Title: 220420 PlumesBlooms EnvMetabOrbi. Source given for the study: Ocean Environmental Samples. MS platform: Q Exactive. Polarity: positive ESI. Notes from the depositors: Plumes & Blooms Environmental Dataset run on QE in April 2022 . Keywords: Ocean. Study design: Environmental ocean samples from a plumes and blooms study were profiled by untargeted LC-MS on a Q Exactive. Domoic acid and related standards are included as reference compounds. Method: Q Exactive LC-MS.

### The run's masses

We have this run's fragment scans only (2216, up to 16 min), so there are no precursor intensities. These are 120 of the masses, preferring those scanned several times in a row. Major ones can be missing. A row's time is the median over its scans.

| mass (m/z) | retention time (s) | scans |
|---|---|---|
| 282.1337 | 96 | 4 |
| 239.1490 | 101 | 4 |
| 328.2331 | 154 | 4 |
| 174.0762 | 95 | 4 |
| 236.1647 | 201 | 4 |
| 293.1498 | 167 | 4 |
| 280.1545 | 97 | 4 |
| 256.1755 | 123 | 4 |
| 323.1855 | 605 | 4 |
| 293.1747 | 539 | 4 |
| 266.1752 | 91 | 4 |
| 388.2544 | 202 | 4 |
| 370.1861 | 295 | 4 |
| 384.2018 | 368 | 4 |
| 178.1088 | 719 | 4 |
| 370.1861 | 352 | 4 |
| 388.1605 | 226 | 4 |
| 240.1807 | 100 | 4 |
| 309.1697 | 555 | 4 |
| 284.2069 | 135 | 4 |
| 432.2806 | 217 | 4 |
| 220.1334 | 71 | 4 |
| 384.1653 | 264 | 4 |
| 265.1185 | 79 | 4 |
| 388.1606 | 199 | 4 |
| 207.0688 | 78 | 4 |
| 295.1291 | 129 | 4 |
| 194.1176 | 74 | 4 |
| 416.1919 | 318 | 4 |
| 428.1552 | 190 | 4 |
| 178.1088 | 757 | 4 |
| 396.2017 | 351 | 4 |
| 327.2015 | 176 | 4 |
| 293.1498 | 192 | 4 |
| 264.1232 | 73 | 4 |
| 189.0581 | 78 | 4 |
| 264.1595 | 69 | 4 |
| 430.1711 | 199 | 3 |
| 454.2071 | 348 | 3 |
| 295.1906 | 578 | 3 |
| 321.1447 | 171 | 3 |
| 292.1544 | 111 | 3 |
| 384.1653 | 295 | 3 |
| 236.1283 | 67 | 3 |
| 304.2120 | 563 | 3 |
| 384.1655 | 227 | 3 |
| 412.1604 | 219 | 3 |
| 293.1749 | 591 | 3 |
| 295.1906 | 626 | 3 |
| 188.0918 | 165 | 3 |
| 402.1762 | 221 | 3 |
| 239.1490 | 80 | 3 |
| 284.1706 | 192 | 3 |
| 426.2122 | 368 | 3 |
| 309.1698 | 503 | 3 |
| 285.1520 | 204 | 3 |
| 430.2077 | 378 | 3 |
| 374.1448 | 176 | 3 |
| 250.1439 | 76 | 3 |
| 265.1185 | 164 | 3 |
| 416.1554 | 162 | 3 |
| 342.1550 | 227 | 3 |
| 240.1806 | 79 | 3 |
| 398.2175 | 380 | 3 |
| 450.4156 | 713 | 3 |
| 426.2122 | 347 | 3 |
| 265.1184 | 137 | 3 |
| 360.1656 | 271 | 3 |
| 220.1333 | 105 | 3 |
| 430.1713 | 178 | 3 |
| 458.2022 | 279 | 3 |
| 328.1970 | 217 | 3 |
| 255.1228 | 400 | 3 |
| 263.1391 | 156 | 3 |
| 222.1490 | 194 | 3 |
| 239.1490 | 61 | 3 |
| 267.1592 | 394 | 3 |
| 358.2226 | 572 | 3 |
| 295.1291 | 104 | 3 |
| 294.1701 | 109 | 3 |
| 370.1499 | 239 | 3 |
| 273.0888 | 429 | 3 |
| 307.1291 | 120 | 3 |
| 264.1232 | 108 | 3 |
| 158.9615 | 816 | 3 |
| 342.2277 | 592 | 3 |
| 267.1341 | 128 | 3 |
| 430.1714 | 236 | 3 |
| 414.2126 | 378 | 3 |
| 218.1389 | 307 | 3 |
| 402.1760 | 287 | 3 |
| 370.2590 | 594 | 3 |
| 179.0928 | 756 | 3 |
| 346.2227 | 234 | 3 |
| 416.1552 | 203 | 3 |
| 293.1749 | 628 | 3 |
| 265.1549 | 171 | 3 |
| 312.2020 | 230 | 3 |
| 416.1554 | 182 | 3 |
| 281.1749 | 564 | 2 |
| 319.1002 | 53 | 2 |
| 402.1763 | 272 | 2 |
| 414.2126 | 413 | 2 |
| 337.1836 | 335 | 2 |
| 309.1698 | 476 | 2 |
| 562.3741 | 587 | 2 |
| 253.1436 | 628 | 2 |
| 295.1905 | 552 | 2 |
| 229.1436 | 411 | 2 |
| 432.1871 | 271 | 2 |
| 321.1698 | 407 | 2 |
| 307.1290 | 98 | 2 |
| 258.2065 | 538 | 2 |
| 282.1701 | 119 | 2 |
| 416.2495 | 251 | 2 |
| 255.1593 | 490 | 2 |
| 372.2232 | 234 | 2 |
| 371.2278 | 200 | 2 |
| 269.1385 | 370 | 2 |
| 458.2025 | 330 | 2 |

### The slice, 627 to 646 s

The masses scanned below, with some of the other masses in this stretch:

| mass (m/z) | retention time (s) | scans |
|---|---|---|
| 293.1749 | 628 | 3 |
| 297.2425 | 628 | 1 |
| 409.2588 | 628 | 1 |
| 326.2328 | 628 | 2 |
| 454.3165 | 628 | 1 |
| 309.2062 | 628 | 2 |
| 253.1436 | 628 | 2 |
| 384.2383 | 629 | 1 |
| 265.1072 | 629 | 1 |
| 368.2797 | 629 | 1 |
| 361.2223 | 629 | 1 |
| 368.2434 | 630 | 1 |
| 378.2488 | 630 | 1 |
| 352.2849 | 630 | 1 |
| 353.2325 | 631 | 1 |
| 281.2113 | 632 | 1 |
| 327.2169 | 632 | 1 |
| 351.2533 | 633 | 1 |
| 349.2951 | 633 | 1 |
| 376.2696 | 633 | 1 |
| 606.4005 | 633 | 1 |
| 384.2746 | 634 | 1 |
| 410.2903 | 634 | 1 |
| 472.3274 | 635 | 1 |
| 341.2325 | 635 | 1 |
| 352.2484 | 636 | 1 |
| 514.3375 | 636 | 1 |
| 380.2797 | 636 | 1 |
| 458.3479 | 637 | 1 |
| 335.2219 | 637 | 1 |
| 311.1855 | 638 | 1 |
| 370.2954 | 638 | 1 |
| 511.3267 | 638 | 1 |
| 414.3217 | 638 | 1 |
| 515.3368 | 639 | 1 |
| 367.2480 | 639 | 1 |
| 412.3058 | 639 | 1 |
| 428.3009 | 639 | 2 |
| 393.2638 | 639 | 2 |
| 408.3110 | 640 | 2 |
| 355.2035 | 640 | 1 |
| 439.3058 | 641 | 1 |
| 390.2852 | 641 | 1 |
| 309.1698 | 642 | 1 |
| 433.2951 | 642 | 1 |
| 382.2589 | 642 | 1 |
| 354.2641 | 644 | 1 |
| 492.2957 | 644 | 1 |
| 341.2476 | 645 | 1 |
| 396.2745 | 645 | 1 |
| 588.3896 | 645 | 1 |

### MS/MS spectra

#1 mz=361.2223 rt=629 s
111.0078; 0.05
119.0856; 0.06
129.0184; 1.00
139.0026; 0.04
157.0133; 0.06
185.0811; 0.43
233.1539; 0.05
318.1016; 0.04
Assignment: [M+H]+ of C18H32O7: Tributyl citrate, CCCCOC(=O)CC(O)(CC(=O)OCCCC)C(=O)OCCCC, or an isomer much like it. Estimated probability 0.98. Likely class: Carboxylic acids and derivatives.
Chance of each structure for C18H32O7 [M+H]+: Tributyl citrate, CCCCOC(=O)CC(O)(CC(=O)OCCCC)C(=O)OCCCC: 0.29; tris(2-methylpropyl) 2-hydroxypropane-1,2,3-tricarboxylate, CC(C)COC(=O)CC(O)(CC(=O)OCC(C)C)C(=O)OCC(C)C: 0.04; none of these: 0.67
Annotated peaks: m/z 233.1539 C15H21O2+; m/z 185.0811 C9H13O4+; m/z 157.0133 C6H5O5+; m/z 129.0184 C5H5O4+; m/z 119.0856 C9H11+; m/z 111.0078 C5H3O3+

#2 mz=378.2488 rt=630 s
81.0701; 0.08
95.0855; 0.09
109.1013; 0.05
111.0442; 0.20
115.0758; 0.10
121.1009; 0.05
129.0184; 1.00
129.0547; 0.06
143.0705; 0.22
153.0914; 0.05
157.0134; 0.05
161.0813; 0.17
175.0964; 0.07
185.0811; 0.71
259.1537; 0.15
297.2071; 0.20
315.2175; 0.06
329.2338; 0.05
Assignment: Elutes with scan 1, and together they fit one molecule, C18H32O7, as [M+H]+ there and [M+NH4]+ here. Tentatively Tributyl citrate, CCCCOC(=O)CC(O)(CC(=O)OCCCC)C(=O)OCCCC (C18H32O7, [M+NH4]+). Estimated probability 0.58. Likely class: Carboxylic acids and derivatives.
Chance of each structure for C18H32O7 [M+NH4]+: Tributyl citrate, CCCCOC(=O)CC(O)(CC(=O)OCCCC)C(=O)OCCCC: 0.58; tris(2-methylpropyl) 2-hydroxypropane-1,2,3-tricarboxylate, CC(C)COC(=O)CC(O)(CC(=O)OCC(C)C)C(=O)OCC(C)C: 0.10; CCCCOC(=O)CC(O)(CC(=O)OCC(C)C)C(=O)OCC(C)C: 0.04; none of these: 0.28
Annotated peaks: m/z 315.2175 C17H31O5+ (CH5NO2 lost); m/z 297.2071 C17H29O4+; m/z 259.1537 C13H23O5+; m/z 185.0811 C9H13O4+; m/z 175.0964 C8H15O4+; m/z 161.0813 C7H13O4+; m/z 157.0134 C6H5O5+; m/z 153.0914 C9H13O2+; m/z 143.0705 C7H11O3+; m/z 129.0547 C6H9O3+; m/z 129.0184 C5H5O4+; m/z 121.1009 C9H13+; m/z 115.0758 C6H11O2+; m/z 111.0442 C6H7O2+; m/z 109.1013 C8H13+; m/z 95.0855 C7H11+; m/z 81.0701 C6H9+

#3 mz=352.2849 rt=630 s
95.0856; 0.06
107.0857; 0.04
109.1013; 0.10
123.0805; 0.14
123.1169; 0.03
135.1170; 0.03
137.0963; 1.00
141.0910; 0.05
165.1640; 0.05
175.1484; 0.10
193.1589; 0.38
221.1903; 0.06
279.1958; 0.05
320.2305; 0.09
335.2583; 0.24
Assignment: Composition C21H38NO3+; not identified further. Estimated probability 0.99.
Annotated peaks: m/z 335.2583 C21H35O3+ (NH3 lost); m/z 279.1958 C17H27O3+ (C4H11N lost); m/z 221.1903 C15H25O+; m/z 193.1589 C13H21O+; m/z 175.1484 C13H19+; m/z 165.1640 C12H21+; m/z 141.0910 C8H13O2+; m/z 137.0963 C9H13O+; m/z 123.0805 C8H11O+; m/z 109.1013 C8H13+; m/z 95.0856 C7H11+

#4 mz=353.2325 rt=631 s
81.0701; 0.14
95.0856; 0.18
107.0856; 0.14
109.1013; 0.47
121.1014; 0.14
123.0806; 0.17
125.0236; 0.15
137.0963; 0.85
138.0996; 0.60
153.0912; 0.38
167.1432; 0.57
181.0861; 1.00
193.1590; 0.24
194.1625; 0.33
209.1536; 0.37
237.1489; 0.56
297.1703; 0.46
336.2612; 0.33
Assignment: C20H33O5+; most likely C20H32O5 as [M+H]+. No structure assigned. Estimated probability 0.89.
Annotated peaks: m/z 297.1703 C16H25O5+ (C4H8 lost); m/z 237.1489 C14H21O3+; m/z 209.1536 C13H21O2+; m/z 193.1590 C13H21O+; m/z 181.0861 C10H13O3+; m/z 167.1432 C11H19O+; m/z 153.0912 C9H13O2+; m/z 137.0963 C9H13O+; m/z 125.0236 C6H5O3+; m/z 123.0806 C8H11O+; m/z 121.1014 C9H13+; m/z 109.1013 C8H13+; m/z 107.0856 C8H11+; m/z 95.0856 C7H11+; m/z 81.0701 C6H9+

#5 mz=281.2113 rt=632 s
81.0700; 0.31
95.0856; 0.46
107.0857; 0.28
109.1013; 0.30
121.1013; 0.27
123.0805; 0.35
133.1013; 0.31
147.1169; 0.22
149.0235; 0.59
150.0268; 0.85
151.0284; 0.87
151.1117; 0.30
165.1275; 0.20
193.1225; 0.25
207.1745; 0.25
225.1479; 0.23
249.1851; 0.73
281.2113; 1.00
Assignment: Tentative composition C17H29O3+. Estimated probability 0.75.
Annotated peaks: m/z 281.2113 C17H29O3+ precursor; m/z 249.1851 C16H25O2+ (CH4O lost); m/z 225.1479 C13H21O3+ (C4H8 lost); m/z 207.1745 C14H23O+ (C3H6O2 lost); m/z 193.1225 C12H17O2+ (C5H12O lost); m/z 165.1275 C11H17O+; m/z 151.1117 C10H15O+; m/z 147.1169 C11H15+; m/z 133.1013 C10H13+; m/z 123.0805 C8H11O+; m/z 121.1013 C9H13+; m/z 109.1013 C8H13+; m/z 107.0857 C8H11+; m/z 95.0856 C7H11+; m/z 81.0700 C6H9+

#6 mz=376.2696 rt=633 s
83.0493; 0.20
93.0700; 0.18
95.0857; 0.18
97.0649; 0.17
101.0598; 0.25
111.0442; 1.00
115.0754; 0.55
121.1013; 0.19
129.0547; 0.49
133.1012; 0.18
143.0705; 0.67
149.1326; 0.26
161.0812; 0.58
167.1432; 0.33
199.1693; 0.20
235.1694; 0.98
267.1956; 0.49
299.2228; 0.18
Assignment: C19H38NO6+; most likely C19H34O6 as [M+NH4]+. No structure assigned. Estimated probability 0.97. Likely class: Fatty Acyls.
Annotated peaks: m/z 299.2228 C17H31O4+ (C2H7NO2 lost); m/z 267.1956 C16H27O3+; m/z 199.1693 C12H23O2+; m/z 167.1432 C11H19O+; m/z 161.0812 C7H13O4+; m/z 149.1326 C11H17+; m/z 143.0705 C7H11O3+; m/z 133.1012 C10H13+; m/z 129.0547 C6H9O3+; m/z 121.1013 C9H13+; m/z 115.0754 C6H11O2+; m/z 111.0442 C6H7O2+; m/z 101.0598 C5H9O2+; m/z 97.0649 C6H9O+; m/z 95.0857 C7H11+; m/z 93.0700 C7H9+; m/z 83.0493 C5H7O+

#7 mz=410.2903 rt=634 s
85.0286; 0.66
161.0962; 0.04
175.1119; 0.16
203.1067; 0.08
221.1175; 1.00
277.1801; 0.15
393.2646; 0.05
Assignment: C23H40NO5+; most likely C23H36O5 as [M+NH4]+. No structure assigned. Estimated probability 0.72.
Annotated peaks: m/z 393.2646 C23H37O5+ (NH3 lost); m/z 277.1801 C17H25O3+; m/z 221.1175 C13H17O3+; m/z 203.1067 C13H15O2+; m/z 175.1119 C12H15O+; m/z 161.0962 C11H13O+; m/z 85.0286 C4H5O2+

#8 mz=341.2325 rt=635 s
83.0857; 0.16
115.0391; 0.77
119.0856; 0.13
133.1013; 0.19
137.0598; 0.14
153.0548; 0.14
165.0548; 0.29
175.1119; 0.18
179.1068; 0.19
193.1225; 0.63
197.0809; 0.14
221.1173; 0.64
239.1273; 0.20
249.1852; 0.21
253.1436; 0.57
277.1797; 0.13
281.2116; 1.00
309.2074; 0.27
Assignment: C19H33O5+; most likely C19H32O5 as [M+H]+. No structure assigned. Estimated probability 0.90.
Annotated peaks: m/z 281.2116 C17H29O3+ (C2H4O2 lost); m/z 277.1797 C17H25O3+; m/z 253.1436 C14H21O4+ (C5H12O lost); m/z 249.1852 C16H25O2+ (C3H8O3 lost); m/z 239.1273 C13H19O4+; m/z 197.0809 C10H13O4+; m/z 193.1225 C12H17O2+; m/z 179.1068 C11H15O2+; m/z 175.1119 C12H15O+; m/z 165.0548 C9H9O3+; m/z 153.0548 C8H9O3+; m/z 137.0598 C8H9O2+; m/z 133.1013 C10H13+; m/z 119.0856 C9H11+; m/z 115.0391 C5H7O3+; m/z 83.0857 C6H11+

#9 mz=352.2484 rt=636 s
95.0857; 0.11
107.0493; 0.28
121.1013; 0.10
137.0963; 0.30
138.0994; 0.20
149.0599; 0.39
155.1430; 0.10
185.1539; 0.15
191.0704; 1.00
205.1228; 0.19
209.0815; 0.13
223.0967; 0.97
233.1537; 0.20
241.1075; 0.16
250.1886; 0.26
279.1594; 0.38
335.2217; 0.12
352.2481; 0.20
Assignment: C20H34NO4+; most likely C20H30O4 as [M+NH4]+. No structure assigned. Estimated probability 0.89.
Annotated peaks: m/z 352.2481 C20H34NO4+ precursor; m/z 335.2217 C20H31O4+ (NH3 lost); m/z 279.1594 C16H23O4+ (C4H11N lost); m/z 233.1537 C15H21O2+; m/z 223.0967 C12H15O4+; m/z 209.0815 C11H13O4+; m/z 205.1228 C13H17O2+; m/z 191.0704 C11H11O3+; m/z 185.1539 C11H21O2+; m/z 155.1430 C10H19O+; m/z 149.0599 C9H9O2+; m/z 137.0963 C9H13O+; m/z 121.1013 C9H13+; m/z 107.0493 C7H7O+; m/z 95.0857 C7H11+

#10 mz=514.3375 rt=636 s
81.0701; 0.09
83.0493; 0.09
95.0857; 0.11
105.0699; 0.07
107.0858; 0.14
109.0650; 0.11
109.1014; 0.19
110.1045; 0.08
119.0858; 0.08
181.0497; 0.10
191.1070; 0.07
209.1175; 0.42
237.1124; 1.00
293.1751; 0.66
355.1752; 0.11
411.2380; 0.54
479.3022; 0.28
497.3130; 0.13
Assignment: Composition C27H48NO8+; not identified further. Estimated probability 0.99.
Annotated peaks: m/z 479.3022 C27H43O7+ (H2O + NH3 lost); m/z 411.2380 C22H35O7+; m/z 355.1752 C18H27O7+; m/z 293.1751 C17H25O4+; m/z 237.1124 C13H17O4+; m/z 209.1175 C12H17O3+; m/z 191.1070 C12H15O2+; m/z 181.0497 C9H9O4+; m/z 119.0858 C9H11+; m/z 109.1014 C8H13+; m/z 109.0650 C7H9O+; m/z 107.0858 C8H11+; m/z 105.0699 C8H9+; m/z 95.0857 C7H11+; m/z 83.0493 C5H7O+; m/z 81.0701 C6H9+

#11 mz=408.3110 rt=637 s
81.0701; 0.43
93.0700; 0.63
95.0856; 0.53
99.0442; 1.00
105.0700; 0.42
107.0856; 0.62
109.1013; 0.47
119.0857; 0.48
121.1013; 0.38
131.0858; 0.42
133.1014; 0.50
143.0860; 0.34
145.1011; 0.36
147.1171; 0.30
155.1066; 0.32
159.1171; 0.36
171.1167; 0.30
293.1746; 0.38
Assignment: Composition C24H42NO4+; not identified further. Estimated probability 1.00.
Annotated peaks: m/z 293.1746 C17H25O4+; m/z 171.1167 C13H15+; m/z 159.1171 C12H15+; m/z 155.1066 C9H15O2+; m/z 147.1171 C11H15+; m/z 145.1011 C11H13+; m/z 143.0860 C11H11+; m/z 133.1014 C10H13+; m/z 131.0858 C10H11+; m/z 121.1013 C9H13+; m/z 119.0857 C9H11+; m/z 109.1013 C8H13+; m/z 107.0856 C8H11+; m/z 105.0700 C8H9+; m/z 99.0442 C5H7O2+; m/z 95.0856 C7H11+; m/z 93.0700 C7H9+; m/z 81.0701 C6H9+

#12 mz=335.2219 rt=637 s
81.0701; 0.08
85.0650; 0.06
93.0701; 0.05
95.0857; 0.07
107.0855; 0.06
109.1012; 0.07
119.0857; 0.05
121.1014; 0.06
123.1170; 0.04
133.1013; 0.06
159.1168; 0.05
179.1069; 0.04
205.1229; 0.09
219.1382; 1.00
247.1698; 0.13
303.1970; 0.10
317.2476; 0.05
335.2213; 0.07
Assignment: Comes out with scan 9, and the two masses fit one molecule, C20H30O4, as [M+NH4]+ there and [M+H]+ here. That would make the ion C20H31O4+.
Annotated peaks: m/z 335.2213 C20H31O4+ precursor; m/z 247.1698 C16H23O2+ (C4H8O2 lost); m/z 219.1382 C14H19O2+; m/z 205.1229 C13H17O2+; m/z 179.1069 C11H15O2+; m/z 159.1168 C12H15+; m/z 133.1013 C10H13+; m/z 123.1170 C9H15+; m/z 121.1014 C9H13+; m/z 119.0857 C9H11+; m/z 109.1012 C8H13+; m/z 107.0855 C8H11+; m/z 95.0857 C7H11+; m/z 93.0701 C7H9+; m/z 85.0650 C5H9O+; m/z 81.0701 C6H9+

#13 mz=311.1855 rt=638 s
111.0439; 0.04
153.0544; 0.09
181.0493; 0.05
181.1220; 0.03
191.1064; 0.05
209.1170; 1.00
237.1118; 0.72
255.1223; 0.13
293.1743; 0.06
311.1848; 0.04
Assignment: Tentative composition C17H27O5+. Estimated probability 0.83.
Annotated peaks: m/z 311.1848 C17H27O5+ precursor; m/z 293.1743 C17H25O4+ (H2O lost); m/z 255.1223 C13H19O5+ (C4H8 lost); m/z 237.1118 C13H17O4+ (C4H10O lost); m/z 209.1170 C12H17O3+; m/z 191.1064 C12H15O2+; m/z 181.0493 C9H9O4+; m/z 153.0544 C8H9O3+; m/z 111.0439 C6H7O2+

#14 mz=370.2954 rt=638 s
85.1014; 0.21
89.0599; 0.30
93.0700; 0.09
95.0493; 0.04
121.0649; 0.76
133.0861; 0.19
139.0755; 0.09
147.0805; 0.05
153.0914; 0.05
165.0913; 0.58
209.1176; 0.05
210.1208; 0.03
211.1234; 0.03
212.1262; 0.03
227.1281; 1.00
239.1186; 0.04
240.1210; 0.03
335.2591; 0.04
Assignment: C21H40NO4+; most likely C21H36O4 as [M+NH4]+. No structure assigned. Estimated probability 0.98. Likely class: Phenol ethers.
Chance of each structure for C21H36O4 [M+NH4]+: CCCCCCC(C)(C)c1ccc(OCCOCCOCCO)cc1: 0.29; none of these: 0.71
Annotated peaks: m/z 227.1281 C12H19O4+; m/z 165.0913 C10H13O2+; m/z 153.0914 C9H13O2+; m/z 147.0805 C10H11O+; m/z 139.0755 C8H11O2+; m/z 121.0649 C8H9O+; m/z 93.0700 C7H9+; m/z 85.1014 C6H13+

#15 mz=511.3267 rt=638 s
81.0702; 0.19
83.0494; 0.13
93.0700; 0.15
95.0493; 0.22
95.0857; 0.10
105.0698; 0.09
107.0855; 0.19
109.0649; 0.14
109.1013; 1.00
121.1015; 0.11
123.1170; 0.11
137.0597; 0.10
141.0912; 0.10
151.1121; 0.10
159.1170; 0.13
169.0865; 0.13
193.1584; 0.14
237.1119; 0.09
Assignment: C28H47O8+; most likely C28H46O8 as [M+H]+. No structure assigned. Estimated probability 0.93.
Annotated peaks: m/z 237.1119 C13H17O4+; m/z 193.1584 C13H21O+; m/z 169.0865 C9H13O3+; m/z 159.1170 C12H15+; m/z 151.1121 C10H15O+; m/z 141.0912 C8H13O2+; m/z 137.0597 C8H9O2+; m/z 123.1170 C9H15+; m/z 121.1015 C9H13+; m/z 109.1013 C8H13+; m/z 109.0649 C7H9O+; m/z 107.0855 C8H11+; m/z 105.0698 C8H9+; m/z 95.0857 C7H11+; m/z 95.0493 C6H7O+; m/z 93.0700 C7H9+; m/z 83.0494 C5H7O+; m/z 81.0702 C6H9+

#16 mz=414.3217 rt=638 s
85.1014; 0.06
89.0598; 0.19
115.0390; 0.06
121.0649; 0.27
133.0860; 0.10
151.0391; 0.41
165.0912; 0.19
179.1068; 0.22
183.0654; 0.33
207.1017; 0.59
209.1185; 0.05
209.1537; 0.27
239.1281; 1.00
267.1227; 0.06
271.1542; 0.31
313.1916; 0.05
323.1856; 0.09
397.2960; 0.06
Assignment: C23H44NO5+; most likely C23H40O5 as [M+NH4]+. No structure assigned. Estimated probability 0.97.
Annotated peaks: m/z 397.2960 C23H41O5+ (NH3 lost); m/z 271.1542 C14H23O5+; m/z 209.1537 C13H21O2+; m/z 207.1017 C12H15O3+; m/z 183.0654 C9H11O4+; m/z 179.1068 C11H15O2+; m/z 165.0912 C10H13O2+; m/z 151.0391 C8H7O3+; m/z 121.0649 C8H9O+; m/z 115.0390 C5H7O3+; m/z 85.1014 C6H13+

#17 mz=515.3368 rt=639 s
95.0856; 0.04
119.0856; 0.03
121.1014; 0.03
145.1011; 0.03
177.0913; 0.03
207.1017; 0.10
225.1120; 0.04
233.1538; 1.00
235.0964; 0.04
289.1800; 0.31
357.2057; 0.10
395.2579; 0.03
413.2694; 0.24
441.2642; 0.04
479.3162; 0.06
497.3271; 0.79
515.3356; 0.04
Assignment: Composition C31H47O6+; not identified further. Estimated probability 1.00.
Annotated peaks: m/z 515.3356 C31H47O6+ precursor; m/z 497.3271 C31H45O5+ (H2O lost); m/z 479.3162 C31H43O4+ (2 H2O lost); m/z 413.2694 C26H37O4+; m/z 357.2057 C22H29O4+; m/z 289.1800 C18H25O3+; m/z 235.0964 C13H15O4+; m/z 233.1538 C15H21O2+; m/z 225.1120 C12H17O4+; m/z 207.1017 C12H15O3+

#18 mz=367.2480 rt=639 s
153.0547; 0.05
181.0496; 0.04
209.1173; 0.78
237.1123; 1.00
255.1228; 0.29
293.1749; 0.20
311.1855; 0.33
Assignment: Tentative composition C21H35O5+. Estimated probability 0.87.
Annotated peaks: m/z 311.1855 C17H27O5+ (C4H8 lost); m/z 293.1749 C17H25O4+ (C4H10O lost); m/z 255.1228 C13H19O5+; m/z 237.1123 C13H17O4+; m/z 209.1173 C12H17O3+; m/z 153.0547 C8H9O3+

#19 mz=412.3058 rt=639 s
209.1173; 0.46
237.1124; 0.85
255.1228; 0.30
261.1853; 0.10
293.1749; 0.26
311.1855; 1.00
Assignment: C23H42NO5+; most likely C23H38O5 as [M+NH4]+. No structure assigned. Estimated probability 0.81.
Annotated peaks: m/z 311.1855 C17H27O5+; m/z 255.1228 C13H19O5+; m/z 209.1173 C12H17O3+

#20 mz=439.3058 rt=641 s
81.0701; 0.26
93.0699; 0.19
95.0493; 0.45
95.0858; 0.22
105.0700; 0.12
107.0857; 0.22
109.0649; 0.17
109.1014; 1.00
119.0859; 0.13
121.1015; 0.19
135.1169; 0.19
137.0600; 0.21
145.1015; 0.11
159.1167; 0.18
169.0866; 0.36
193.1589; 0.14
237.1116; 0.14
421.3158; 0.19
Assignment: C25H43O6+; most likely C25H42O6 as [M+H]+. No structure assigned. Estimated probability 0.92.
Annotated peaks: m/z 237.1116 C13H17O4+; m/z 193.1589 C13H21O+; m/z 169.0866 C9H13O3+; m/z 159.1167 C12H15+; m/z 145.1015 C11H13+; m/z 137.0600 C8H9O2+; m/z 135.1169 C10H15+; m/z 121.1015 C9H13+; m/z 119.0859 C9H11+; m/z 109.1014 C8H13+; m/z 109.0649 C7H9O+; m/z 107.0857 C8H11+; m/z 105.0700 C8H9+; m/z 95.0858 C7H11+; m/z 95.0493 C6H7O+; m/z 93.0699 C7H9+; m/z 81.0701 C6H9+

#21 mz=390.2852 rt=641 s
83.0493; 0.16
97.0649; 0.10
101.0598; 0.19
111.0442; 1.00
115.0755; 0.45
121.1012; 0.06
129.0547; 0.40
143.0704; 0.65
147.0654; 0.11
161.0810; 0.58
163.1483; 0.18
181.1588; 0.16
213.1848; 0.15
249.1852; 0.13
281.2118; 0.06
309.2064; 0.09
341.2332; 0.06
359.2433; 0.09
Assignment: C20H40NO6+; most likely C20H36O6 as [M+NH4]+. No structure assigned. Estimated probability 1.00. Likely class: Fatty Acyls.
Annotated peaks: m/z 359.2433 C19H35O6+ (CH5N lost); m/z 341.2332 C19H33O5+; m/z 309.2064 C18H29O4+; m/z 281.2118 C17H29O3+; m/z 213.1848 C13H25O2+; m/z 181.1588 C12H21O+; m/z 163.1483 C12H19+; m/z 161.0810 C7H13O4+; m/z 147.0654 C6H11O4+; m/z 143.0704 C7H11O3+; m/z 129.0547 C6H9O3+; m/z 121.1012 C9H13+; m/z 115.0755 C6H11O2+; m/z 111.0442 C6H7O2+; m/z 101.0598 C5H9O2+; m/z 97.0649 C6H9O+; m/z 83.0493 C5H7O+

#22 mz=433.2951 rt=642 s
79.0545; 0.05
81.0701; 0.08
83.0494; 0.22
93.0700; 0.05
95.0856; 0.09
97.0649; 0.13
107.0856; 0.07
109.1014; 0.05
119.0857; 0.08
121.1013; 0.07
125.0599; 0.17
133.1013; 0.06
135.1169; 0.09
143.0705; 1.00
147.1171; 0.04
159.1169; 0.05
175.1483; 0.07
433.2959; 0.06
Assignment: Composition C26H41O5+; not identified further. Estimated probability 1.00.
Annotated peaks: m/z 433.2959 C26H41O5+ precursor; m/z 175.1483 C13H19+; m/z 159.1169 C12H15+; m/z 147.1171 C11H15+; m/z 143.0705 C7H11O3+; m/z 135.1169 C10H15+; m/z 133.1013 C10H13+; m/z 125.0599 C7H9O2+; m/z 121.1013 C9H13+; m/z 119.0857 C9H11+; m/z 109.1014 C8H13+; m/z 107.0856 C8H11+; m/z 97.0649 C6H9O+; m/z 95.0856 C7H11+; m/z 93.0700 C7H9+; m/z 83.0494 C5H7O+; m/z 81.0701 C6H9+; m/z 79.0545 C6H7+

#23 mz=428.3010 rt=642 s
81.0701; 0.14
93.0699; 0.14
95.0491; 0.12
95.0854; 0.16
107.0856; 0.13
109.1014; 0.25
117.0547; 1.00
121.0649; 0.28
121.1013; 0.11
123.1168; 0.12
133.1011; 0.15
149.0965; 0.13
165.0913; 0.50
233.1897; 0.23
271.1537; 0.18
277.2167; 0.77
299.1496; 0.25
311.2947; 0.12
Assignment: Composition C23H42NO6+; not identified further. Estimated probability 1.00.
Annotated peaks: m/z 311.2947 C20H39O2+; m/z 299.1496 C15H23O6+; m/z 277.2167 C18H29O2+; m/z 271.1537 C14H23O5+; m/z 233.1897 C16H25O+; m/z 165.0913 C10H13O2+; m/z 149.0965 C10H13O+; m/z 133.1011 C10H13+; m/z 123.1168 C9H15+; m/z 121.1013 C9H13+; m/z 121.0649 C8H9O+; m/z 117.0547 C5H9O3+; m/z 109.1014 C8H13+; m/z 107.0856 C8H11+; m/z 95.0854 C7H11+; m/z 95.0491 C6H7O+; m/z 93.0699 C7H9+; m/z 81.0701 C6H9+

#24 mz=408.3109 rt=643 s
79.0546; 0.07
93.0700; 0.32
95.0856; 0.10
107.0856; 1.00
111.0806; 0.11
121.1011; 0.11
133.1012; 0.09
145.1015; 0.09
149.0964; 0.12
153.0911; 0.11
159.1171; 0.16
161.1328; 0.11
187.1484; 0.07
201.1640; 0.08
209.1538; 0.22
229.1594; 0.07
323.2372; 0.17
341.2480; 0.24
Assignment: Composition C24H42NO4+; not identified further. Estimated probability 1.00.
Annotated peaks: m/z 341.2480 C23H33O2+; m/z 323.2372 C23H31O+; m/z 209.1538 C13H21O2+; m/z 201.1640 C15H21+; m/z 187.1484 C14H19+; m/z 161.1328 C12H17+; m/z 159.1171 C12H15+; m/z 153.0911 C9H13O2+; m/z 149.0964 C10H13O+; m/z 145.1015 C11H13+; m/z 133.1012 C10H13+; m/z 121.1011 C9H13+; m/z 111.0806 C7H11O+; m/z 107.0856 C8H11+; m/z 95.0856 C7H11+; m/z 93.0700 C7H9+; m/z 79.0546 C6H7+

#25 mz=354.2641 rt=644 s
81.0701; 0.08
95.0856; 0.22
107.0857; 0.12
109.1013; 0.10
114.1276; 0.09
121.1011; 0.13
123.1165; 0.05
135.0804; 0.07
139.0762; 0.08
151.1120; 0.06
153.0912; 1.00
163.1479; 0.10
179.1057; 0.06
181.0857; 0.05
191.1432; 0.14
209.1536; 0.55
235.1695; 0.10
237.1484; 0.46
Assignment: Composition C20H36NO4+; not identified further. Estimated probability 1.00.
Annotated peaks: m/z 237.1484 C14H21O3+; m/z 235.1695 C15H23O2+; m/z 209.1536 C13H21O2+; m/z 191.1432 C13H19O+; m/z 181.0857 C10H13O3+; m/z 163.1479 C12H19+; m/z 153.0912 C9H13O2+; m/z 151.1120 C10H15O+; m/z 139.0762 C8H11O2+; m/z 135.0804 C9H11O+; m/z 123.1165 C9H15+; m/z 121.1011 C9H13+; m/z 109.1013 C8H13+; m/z 107.0857 C8H11+; m/z 95.0856 C7H11+; m/z 81.0701 C6H9+

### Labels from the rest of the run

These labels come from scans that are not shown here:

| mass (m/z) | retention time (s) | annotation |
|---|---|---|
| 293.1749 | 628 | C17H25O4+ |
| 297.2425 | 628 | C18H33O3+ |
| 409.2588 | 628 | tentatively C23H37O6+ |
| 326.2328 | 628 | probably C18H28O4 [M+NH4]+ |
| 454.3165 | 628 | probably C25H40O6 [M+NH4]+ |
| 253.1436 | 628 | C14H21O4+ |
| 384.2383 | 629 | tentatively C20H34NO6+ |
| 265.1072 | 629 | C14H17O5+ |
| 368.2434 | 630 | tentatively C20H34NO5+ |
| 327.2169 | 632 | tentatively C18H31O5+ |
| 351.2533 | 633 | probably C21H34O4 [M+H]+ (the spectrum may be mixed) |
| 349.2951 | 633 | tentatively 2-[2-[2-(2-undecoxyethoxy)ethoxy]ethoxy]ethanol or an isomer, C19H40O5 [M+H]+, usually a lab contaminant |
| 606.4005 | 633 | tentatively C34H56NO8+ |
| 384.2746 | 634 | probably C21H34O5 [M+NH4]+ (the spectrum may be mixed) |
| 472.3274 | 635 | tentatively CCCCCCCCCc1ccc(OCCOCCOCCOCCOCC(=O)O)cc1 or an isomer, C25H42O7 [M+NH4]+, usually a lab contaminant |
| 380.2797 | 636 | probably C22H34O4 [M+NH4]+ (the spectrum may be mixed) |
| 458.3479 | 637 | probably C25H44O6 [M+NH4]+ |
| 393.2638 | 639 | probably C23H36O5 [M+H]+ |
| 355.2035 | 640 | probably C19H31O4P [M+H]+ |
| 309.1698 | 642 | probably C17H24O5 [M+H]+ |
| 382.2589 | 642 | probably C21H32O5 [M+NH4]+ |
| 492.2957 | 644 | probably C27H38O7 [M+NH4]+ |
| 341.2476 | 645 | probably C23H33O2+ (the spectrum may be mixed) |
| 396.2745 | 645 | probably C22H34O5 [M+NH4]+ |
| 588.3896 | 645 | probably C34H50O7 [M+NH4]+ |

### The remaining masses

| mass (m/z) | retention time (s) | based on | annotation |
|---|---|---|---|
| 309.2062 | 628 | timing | probably [M+H]+ of the molecule that gives 326.2328 (C18H28O4) |
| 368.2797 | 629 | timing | probably [M+NH4]+ of the molecule that gives 351.2533 (C21H34O4) |
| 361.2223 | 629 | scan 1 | Tributyl citrate or an isomer, C18H32O7 [M+H]+, usually a lab contaminant |
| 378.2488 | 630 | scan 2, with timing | probably [M+NH4]+ of the molecule that gives 361.2223 (Tributyl citrate or an isomer), usually a lab contaminant |
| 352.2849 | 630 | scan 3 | C21H38NO3+ |
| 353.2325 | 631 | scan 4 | probably C20H32O5 [M+H]+ |
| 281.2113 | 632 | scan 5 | tentatively C17H29O3+ |
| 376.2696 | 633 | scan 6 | probably C19H34O6 [M+NH4]+ |
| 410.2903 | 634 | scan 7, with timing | probably [M+NH4]+ of the molecule that gives 393.2638 (C23H36O5) |
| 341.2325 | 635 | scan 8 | probably C19H32O5 [M+H]+ |
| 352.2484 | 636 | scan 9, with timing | probably [M+NH4]+ of the molecule that gives 335.2219 (C20H30O4) |
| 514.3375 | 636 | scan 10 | C27H48NO8+ |
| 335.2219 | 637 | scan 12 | probably C20H30O4 [M+H]+ |
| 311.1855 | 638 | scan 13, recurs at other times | tentatively C17H27O5+ (perhaps background, or a peak's tail) |
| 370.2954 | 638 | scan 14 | probably C21H36O4 [M+NH4]+ |
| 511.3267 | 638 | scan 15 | probably C28H46O8 [M+H]+ |
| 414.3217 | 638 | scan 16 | probably C23H40O5 [M+NH4]+ |
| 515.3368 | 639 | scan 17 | C31H47O6+ |
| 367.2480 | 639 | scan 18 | tentatively C21H35O5+ |
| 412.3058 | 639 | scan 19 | probably C23H38O5 [M+NH4]+ |
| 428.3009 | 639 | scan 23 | C23H42NO6+ |
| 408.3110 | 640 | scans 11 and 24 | C24H42NO4+ |
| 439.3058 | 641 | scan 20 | probably C25H42O6 [M+H]+ |
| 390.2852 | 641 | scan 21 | probably C20H36O6 [M+NH4]+ |
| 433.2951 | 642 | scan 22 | C26H41O5+ |
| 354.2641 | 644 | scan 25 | C20H36NO4+ |

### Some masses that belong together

- At 628 s, 2 masses probably come from one molecule, C18H28O4: 326.2328 [M+NH4]+ and 309.2062 [M+H]+.
- At 629 s, 2 masses probably come from one molecule, Tributyl citrate or an isomer (C18H32O7), usually a lab contaminant: 361.2223 [M+H]+ and 378.2488 [M+NH4]+.
- At 633 s, 2 masses probably come from one molecule, C21H34O4: 351.2533 [M+H]+ and 368.2797 [M+NH4]+.
- At 637 s, 2 masses probably come from one molecule, C20H30O4: 335.2219 [M+H]+ and 352.2484 [M+NH4]+.
- At 639 s, 2 masses probably come from one molecule, C23H36O5: 393.2638 [M+H]+ and 410.2903 [M+NH4]+.